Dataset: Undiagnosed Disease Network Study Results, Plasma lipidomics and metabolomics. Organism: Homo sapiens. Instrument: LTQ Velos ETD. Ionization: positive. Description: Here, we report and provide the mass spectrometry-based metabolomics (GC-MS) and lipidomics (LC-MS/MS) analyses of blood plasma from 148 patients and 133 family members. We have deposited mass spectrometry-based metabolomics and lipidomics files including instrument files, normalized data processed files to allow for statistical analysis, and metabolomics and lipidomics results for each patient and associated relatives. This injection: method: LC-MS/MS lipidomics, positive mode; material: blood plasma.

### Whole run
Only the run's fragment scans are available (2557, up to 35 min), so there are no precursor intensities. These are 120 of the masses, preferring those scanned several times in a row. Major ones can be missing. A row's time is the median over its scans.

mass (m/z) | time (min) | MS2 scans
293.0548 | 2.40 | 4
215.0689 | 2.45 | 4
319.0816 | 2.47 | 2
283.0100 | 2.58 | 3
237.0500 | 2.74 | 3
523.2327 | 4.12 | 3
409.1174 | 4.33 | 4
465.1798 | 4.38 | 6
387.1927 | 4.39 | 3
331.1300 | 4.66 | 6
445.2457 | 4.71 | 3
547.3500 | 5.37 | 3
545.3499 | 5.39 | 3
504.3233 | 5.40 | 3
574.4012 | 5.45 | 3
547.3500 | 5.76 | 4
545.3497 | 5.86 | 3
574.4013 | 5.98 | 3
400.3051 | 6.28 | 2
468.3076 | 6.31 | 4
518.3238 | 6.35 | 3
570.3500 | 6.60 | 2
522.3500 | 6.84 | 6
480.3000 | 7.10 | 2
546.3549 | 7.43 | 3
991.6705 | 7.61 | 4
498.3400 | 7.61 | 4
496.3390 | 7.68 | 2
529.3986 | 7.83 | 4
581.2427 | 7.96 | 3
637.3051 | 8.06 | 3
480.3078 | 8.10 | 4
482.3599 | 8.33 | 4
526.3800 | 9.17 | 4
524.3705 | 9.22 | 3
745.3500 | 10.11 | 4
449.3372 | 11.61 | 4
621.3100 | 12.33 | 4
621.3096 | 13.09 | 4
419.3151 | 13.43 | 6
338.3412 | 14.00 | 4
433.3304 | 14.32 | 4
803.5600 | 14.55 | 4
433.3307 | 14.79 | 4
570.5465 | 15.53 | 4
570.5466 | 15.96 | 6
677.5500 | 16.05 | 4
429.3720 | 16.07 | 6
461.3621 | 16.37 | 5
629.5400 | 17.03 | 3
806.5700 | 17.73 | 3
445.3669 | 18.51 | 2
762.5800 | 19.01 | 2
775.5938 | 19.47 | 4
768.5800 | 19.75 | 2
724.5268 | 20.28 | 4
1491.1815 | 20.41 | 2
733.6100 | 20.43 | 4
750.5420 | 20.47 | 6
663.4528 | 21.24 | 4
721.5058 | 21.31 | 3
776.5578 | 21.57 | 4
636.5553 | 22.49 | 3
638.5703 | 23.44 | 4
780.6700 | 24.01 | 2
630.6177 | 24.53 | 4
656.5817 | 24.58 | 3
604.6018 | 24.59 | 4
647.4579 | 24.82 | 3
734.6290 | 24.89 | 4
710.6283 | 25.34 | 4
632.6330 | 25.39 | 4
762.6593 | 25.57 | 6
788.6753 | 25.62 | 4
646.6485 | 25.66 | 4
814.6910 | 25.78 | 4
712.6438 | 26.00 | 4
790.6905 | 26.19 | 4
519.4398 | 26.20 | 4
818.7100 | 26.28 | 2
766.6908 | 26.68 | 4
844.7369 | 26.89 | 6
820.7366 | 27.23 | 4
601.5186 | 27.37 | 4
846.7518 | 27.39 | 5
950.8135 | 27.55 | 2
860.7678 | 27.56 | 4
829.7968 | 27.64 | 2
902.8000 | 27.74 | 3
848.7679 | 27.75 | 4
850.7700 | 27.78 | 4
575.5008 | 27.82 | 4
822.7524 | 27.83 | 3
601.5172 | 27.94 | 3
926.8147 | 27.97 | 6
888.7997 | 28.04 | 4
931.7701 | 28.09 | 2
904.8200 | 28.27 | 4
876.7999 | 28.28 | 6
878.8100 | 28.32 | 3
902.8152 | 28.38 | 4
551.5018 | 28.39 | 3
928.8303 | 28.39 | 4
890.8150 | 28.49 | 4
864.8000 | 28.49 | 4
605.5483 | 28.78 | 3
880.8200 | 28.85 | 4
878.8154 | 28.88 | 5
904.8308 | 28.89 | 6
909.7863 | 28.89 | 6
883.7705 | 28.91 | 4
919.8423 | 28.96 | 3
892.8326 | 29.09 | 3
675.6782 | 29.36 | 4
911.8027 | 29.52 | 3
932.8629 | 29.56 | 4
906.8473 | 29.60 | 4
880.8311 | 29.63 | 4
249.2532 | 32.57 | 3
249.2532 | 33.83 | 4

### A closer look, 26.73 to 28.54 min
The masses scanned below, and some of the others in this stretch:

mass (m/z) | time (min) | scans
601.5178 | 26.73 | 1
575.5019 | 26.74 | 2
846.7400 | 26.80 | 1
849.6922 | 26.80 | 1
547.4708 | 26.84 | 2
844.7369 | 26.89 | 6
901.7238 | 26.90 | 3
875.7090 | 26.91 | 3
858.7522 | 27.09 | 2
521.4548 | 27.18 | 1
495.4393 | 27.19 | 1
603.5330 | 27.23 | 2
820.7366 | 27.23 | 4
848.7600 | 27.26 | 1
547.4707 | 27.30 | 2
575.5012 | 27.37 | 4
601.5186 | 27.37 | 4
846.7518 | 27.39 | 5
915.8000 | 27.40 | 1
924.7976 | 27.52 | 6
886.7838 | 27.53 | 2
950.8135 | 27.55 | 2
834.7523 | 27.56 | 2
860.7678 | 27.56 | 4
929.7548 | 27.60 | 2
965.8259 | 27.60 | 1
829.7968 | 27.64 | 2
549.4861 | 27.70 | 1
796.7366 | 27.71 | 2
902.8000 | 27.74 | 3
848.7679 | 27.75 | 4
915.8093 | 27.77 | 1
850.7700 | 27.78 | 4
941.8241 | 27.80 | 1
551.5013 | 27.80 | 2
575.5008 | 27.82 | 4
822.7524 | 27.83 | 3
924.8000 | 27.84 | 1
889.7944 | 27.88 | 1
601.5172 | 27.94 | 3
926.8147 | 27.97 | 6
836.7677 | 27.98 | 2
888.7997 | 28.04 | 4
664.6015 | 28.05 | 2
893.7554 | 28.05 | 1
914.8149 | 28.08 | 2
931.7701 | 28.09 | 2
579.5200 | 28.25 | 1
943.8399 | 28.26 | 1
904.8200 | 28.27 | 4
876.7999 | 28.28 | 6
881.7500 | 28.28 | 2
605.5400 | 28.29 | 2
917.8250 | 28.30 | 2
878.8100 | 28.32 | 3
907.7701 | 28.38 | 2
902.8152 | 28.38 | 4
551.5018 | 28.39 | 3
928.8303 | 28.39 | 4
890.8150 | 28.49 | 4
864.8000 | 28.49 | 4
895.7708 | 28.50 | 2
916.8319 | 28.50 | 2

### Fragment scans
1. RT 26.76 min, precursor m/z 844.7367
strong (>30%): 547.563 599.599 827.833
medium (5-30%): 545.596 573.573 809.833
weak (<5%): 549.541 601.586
Tentative composition C53H98NO6+.

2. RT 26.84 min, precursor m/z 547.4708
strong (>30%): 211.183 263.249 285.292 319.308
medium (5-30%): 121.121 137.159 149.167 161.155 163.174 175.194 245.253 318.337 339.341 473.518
Ion formula C35H63O4+; adduct and structure open. A better scan would help confirm this.

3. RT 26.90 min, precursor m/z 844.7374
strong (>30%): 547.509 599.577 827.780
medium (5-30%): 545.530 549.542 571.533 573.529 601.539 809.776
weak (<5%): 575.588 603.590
Tentative composition C53H98NO6+.

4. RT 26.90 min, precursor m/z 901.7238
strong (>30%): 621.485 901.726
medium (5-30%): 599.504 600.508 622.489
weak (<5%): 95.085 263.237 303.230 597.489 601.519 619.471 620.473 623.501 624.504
Tentative composition C57H98NaO6+.
Peak assignments: 95.085: C7H11+ | 263.237: C18H31O+ | 303.230: C18H32NaO2+ | 597.489: C39H65O4+ | 599.504: C39H67O4+ | 601.519: C39H69O4+ | 901.726: precursor

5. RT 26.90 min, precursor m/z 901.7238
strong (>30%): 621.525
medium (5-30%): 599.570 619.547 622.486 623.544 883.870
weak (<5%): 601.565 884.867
Tentative composition C57H98NaO6+.
Peak assignments: 621.525: C42H69O3+

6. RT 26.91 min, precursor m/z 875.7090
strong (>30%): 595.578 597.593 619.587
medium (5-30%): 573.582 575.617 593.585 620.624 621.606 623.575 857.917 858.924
Ion C55H96NaO6+, likely [M+Na]+ of C55H96O6; structure open. (p = 0.89). Likely class: Glycerolipids. A better scan would help confirm this.
Peak assignments: 593.585: C39H77O3+ | 595.578: C40H76NaO+ | 597.593: C40H78NaO+

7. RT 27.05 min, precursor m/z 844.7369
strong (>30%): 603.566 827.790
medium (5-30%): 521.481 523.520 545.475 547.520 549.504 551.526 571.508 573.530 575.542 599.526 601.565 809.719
Tentative composition C53H98NO6+.

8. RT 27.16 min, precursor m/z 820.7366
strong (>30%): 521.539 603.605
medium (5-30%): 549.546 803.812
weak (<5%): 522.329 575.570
Ion formula C51H98NO6+; adduct and structure open. A better scan would help confirm this.

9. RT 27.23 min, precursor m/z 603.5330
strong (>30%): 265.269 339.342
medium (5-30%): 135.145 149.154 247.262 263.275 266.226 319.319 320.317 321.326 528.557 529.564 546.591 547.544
Ion formula C39H71O4+; adduct and structure open. A better scan would help confirm this.

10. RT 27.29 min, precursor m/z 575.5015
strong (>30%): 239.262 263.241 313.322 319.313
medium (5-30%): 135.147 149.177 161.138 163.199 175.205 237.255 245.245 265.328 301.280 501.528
Ion formula C37H67O4+; adduct and structure open. A better scan would help confirm this.

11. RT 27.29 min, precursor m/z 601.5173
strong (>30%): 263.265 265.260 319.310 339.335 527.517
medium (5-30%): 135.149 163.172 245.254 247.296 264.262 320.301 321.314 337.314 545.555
Tentative composition C39H69O4+. A better scan would help confirm this.

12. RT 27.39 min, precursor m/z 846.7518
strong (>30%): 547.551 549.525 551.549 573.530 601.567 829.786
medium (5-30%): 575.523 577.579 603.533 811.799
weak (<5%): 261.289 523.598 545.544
Ion formula C53H100NO6+; adduct and structure open. A better scan would help confirm this.

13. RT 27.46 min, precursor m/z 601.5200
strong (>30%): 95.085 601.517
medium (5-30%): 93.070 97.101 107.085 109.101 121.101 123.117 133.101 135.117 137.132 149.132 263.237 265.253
Ion C39H69O4+, likely [M+H-H2O]+ of C39H70O5; structure open. (p = 0.84).
Peak assignments: 93.070: C7H9+ | 95.085: C7H11+ | 97.101: C7H13+ | 107.085: C8H11+ | 109.101: C8H13+ | 121.101: C9H13+ | 123.117: C9H15+ | 133.101: C10H13+ | 135.117: C10H15+ | 137.132: C10H17+ | 149.132: C11H17+ | 263.237: C18H31O+ | 265.253: C18H33O+ | 601.517: precursor

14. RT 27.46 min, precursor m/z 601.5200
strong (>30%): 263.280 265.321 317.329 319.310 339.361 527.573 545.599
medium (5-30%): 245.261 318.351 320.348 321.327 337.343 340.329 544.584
Tentative composition C39H69O4+. A better scan would help confirm this.

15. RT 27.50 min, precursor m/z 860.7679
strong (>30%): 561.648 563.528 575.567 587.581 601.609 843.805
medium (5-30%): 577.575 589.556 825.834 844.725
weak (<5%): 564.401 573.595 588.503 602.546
Tentative composition C54H102NO6+.

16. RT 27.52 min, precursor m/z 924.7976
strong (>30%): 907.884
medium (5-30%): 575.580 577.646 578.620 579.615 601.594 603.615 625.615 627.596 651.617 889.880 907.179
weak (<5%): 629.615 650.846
Ion formula C59H106NO6+; adduct and structure open. A better scan would help confirm this.

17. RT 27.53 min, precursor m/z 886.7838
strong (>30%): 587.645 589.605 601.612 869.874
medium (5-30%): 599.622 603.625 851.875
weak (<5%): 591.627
Tentative composition C56H104NO6+. A better scan would help confirm this.

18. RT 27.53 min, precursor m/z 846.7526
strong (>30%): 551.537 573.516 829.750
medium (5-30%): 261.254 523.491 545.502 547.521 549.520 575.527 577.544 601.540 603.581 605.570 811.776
Tentative composition C53H100NO6+.

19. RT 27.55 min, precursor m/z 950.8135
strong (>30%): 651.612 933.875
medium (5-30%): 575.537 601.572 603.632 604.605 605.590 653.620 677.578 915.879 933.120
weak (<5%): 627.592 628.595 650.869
Tentative composition C61H108NO6+. A better scan would help confirm this.

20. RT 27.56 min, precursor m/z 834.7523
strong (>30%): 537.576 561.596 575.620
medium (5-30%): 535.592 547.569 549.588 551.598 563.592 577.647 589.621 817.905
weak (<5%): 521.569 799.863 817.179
Ion formula C52H100NO6+; adduct and structure open. A better scan would help confirm this.

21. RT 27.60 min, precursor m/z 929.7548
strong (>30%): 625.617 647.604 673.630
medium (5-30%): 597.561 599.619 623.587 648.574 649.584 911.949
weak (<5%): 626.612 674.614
Ion formula C59H102NaO6+; adduct and structure open. A better scan would help confirm this.

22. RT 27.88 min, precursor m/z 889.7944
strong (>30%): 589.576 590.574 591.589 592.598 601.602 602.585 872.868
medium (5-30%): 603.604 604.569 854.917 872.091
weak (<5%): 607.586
Tentative composition C55H105N2O6+. Another ion of the same compound would help confirm this.

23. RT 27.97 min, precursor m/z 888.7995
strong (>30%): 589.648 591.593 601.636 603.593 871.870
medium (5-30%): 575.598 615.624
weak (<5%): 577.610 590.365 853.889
Tentative composition C56H106NO6+.

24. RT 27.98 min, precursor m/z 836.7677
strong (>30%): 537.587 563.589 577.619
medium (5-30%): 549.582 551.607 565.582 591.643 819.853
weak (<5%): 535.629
Ion formula C52H102NO6+; adduct and structure open. A better scan would help confirm this.

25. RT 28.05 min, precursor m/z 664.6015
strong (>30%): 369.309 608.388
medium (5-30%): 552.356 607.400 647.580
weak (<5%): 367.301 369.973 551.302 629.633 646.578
Tentative composition C45H78NO2+. A better scan would help confirm this. Some main peaks are unassigned, so the spectrum may be mixed.

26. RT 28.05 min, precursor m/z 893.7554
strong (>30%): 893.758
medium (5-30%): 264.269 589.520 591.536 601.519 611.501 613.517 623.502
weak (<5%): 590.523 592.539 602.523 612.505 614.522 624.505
Ion formula C56H102NaO6+; adduct and structure open. (p = 0.96). Likely class: Glycerolipids.
Peak assignments: 589.520: C38H69O4+ | 591.536: C38H71O4+ | 601.519: C39H69O4+ | 623.502: C39H68NaO4+ | 893.758: precursor

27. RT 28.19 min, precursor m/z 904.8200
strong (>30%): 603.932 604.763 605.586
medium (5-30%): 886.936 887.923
Tentative composition C57H108NO6+. What was isolated is the M+2 isotope of that ion.

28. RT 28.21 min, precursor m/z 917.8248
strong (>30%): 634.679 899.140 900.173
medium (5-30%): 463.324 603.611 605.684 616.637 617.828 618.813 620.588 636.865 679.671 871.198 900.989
Tentative composition C57H109N2O6+. A better scan would help confirm this.

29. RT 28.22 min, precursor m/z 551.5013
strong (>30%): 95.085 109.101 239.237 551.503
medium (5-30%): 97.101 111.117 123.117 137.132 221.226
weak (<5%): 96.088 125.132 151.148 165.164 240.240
Ion formula C35H67O4+; adduct and structure open. (p = 1.00). Likely class: Glycerolipids.
Peak assignments: 95.085: C7H11+ | 97.101: C7H13+ | 109.101: C8H13+ | 111.117: C8H15+ | 123.117: C9H15+ | 125.132: C9H17+ | 137.132: C10H17+ | 151.148: C11H19+ | 165.164: C12H21+ | 221.226: C16H29+ | 239.237: C16H31O+ | 551.503: precursor

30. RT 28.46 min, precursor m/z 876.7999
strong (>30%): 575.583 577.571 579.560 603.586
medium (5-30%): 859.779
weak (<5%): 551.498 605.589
Tentative composition C55H106NO6+. A better scan would help confirm this.

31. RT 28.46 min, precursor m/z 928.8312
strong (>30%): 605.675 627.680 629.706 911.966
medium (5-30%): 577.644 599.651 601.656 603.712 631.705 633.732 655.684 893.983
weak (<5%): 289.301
Tentative composition C59H110NO6+.

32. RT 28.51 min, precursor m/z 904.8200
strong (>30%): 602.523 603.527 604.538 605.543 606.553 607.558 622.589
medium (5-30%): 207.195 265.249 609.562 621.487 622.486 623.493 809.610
Tentative composition C57H108NO6+. What was isolated is the M+2 isotope of that ion.

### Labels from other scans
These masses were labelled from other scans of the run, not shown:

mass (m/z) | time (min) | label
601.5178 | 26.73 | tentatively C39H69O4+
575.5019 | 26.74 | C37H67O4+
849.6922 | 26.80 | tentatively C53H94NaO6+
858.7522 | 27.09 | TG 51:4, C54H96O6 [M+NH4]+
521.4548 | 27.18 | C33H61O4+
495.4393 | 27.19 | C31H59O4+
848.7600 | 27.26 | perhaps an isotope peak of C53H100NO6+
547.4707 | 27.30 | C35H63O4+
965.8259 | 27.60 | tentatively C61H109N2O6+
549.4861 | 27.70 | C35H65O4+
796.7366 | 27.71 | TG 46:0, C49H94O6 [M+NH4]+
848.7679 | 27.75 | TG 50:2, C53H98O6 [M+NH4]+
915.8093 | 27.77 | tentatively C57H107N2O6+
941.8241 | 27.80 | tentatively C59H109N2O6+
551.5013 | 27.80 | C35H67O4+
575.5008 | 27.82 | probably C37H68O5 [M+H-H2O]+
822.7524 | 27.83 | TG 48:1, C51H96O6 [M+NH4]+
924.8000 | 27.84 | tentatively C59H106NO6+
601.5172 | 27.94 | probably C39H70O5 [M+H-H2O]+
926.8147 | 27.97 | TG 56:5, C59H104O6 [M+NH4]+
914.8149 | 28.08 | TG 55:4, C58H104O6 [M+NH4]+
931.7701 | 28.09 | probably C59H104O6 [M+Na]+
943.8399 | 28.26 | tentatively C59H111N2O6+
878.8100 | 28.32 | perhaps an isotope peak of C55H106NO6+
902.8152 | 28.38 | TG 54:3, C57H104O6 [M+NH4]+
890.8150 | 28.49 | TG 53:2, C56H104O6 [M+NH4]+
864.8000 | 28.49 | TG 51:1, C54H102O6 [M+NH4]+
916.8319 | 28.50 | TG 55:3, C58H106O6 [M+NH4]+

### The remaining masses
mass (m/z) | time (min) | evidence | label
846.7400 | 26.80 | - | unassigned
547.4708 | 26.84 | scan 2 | probably C35H63O4+
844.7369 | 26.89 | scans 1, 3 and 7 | tentatively C53H98NO6+
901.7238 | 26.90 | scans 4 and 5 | tentatively C57H98NaO6+
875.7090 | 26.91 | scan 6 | probably C55H96O6 [M+Na]+
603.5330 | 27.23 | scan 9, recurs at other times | probably C39H71O4+ (perhaps background, or a peak's tail)
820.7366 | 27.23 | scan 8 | probably C51H98NO6+
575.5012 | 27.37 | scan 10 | probably C37H67O4+
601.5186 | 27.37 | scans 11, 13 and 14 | probably C39H70O5 [M+H-H2O]+
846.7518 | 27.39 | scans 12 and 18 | probably C53H100NO6+
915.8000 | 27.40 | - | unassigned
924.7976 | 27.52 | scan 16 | probably C59H106NO6+
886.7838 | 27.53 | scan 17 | tentatively C56H104NO6+
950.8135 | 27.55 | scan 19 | tentatively C61H108NO6+
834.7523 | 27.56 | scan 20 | probably C52H100NO6+
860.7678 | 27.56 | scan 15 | tentatively C54H102NO6+
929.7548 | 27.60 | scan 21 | probably C59H102NaO6+
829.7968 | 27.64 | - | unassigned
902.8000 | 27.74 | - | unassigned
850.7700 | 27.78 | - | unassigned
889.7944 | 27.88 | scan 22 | tentatively C55H105N2O6+
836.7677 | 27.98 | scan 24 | probably C52H102NO6+
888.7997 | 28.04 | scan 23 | tentatively C56H106NO6+
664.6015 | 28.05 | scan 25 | tentatively C45H78NO2+ (the spectrum may be mixed)
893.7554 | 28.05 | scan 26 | C56H102NaO6+
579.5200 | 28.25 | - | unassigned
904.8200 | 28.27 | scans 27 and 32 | perhaps an isotope peak of C57H108NO6+
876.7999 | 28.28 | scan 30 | tentatively C55H106NO6+
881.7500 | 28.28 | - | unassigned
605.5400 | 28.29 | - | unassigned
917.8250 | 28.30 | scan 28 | tentatively C57H109N2O6+
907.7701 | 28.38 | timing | probably [M+Na]+ of the molecule that gives 902.8152 (TG 54:3)
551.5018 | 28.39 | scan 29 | C35H67O4+
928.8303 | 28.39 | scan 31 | tentatively C59H110NO6+
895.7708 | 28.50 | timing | probably [M+Na]+ of the molecule that gives 890.8150 (TG 53:2)

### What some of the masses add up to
- At 28.38 min, 2 masses probably come from one molecule, TG 54:3 (C57H104O6): 902.8152 [M+NH4]+ and 907.7701 [M+Na]+.
- At 28.49 min, 2 masses probably come from one molecule, TG 53:2 (C56H104O6): 890.8150 [M+NH4]+ and 895.7708 [M+Na]+.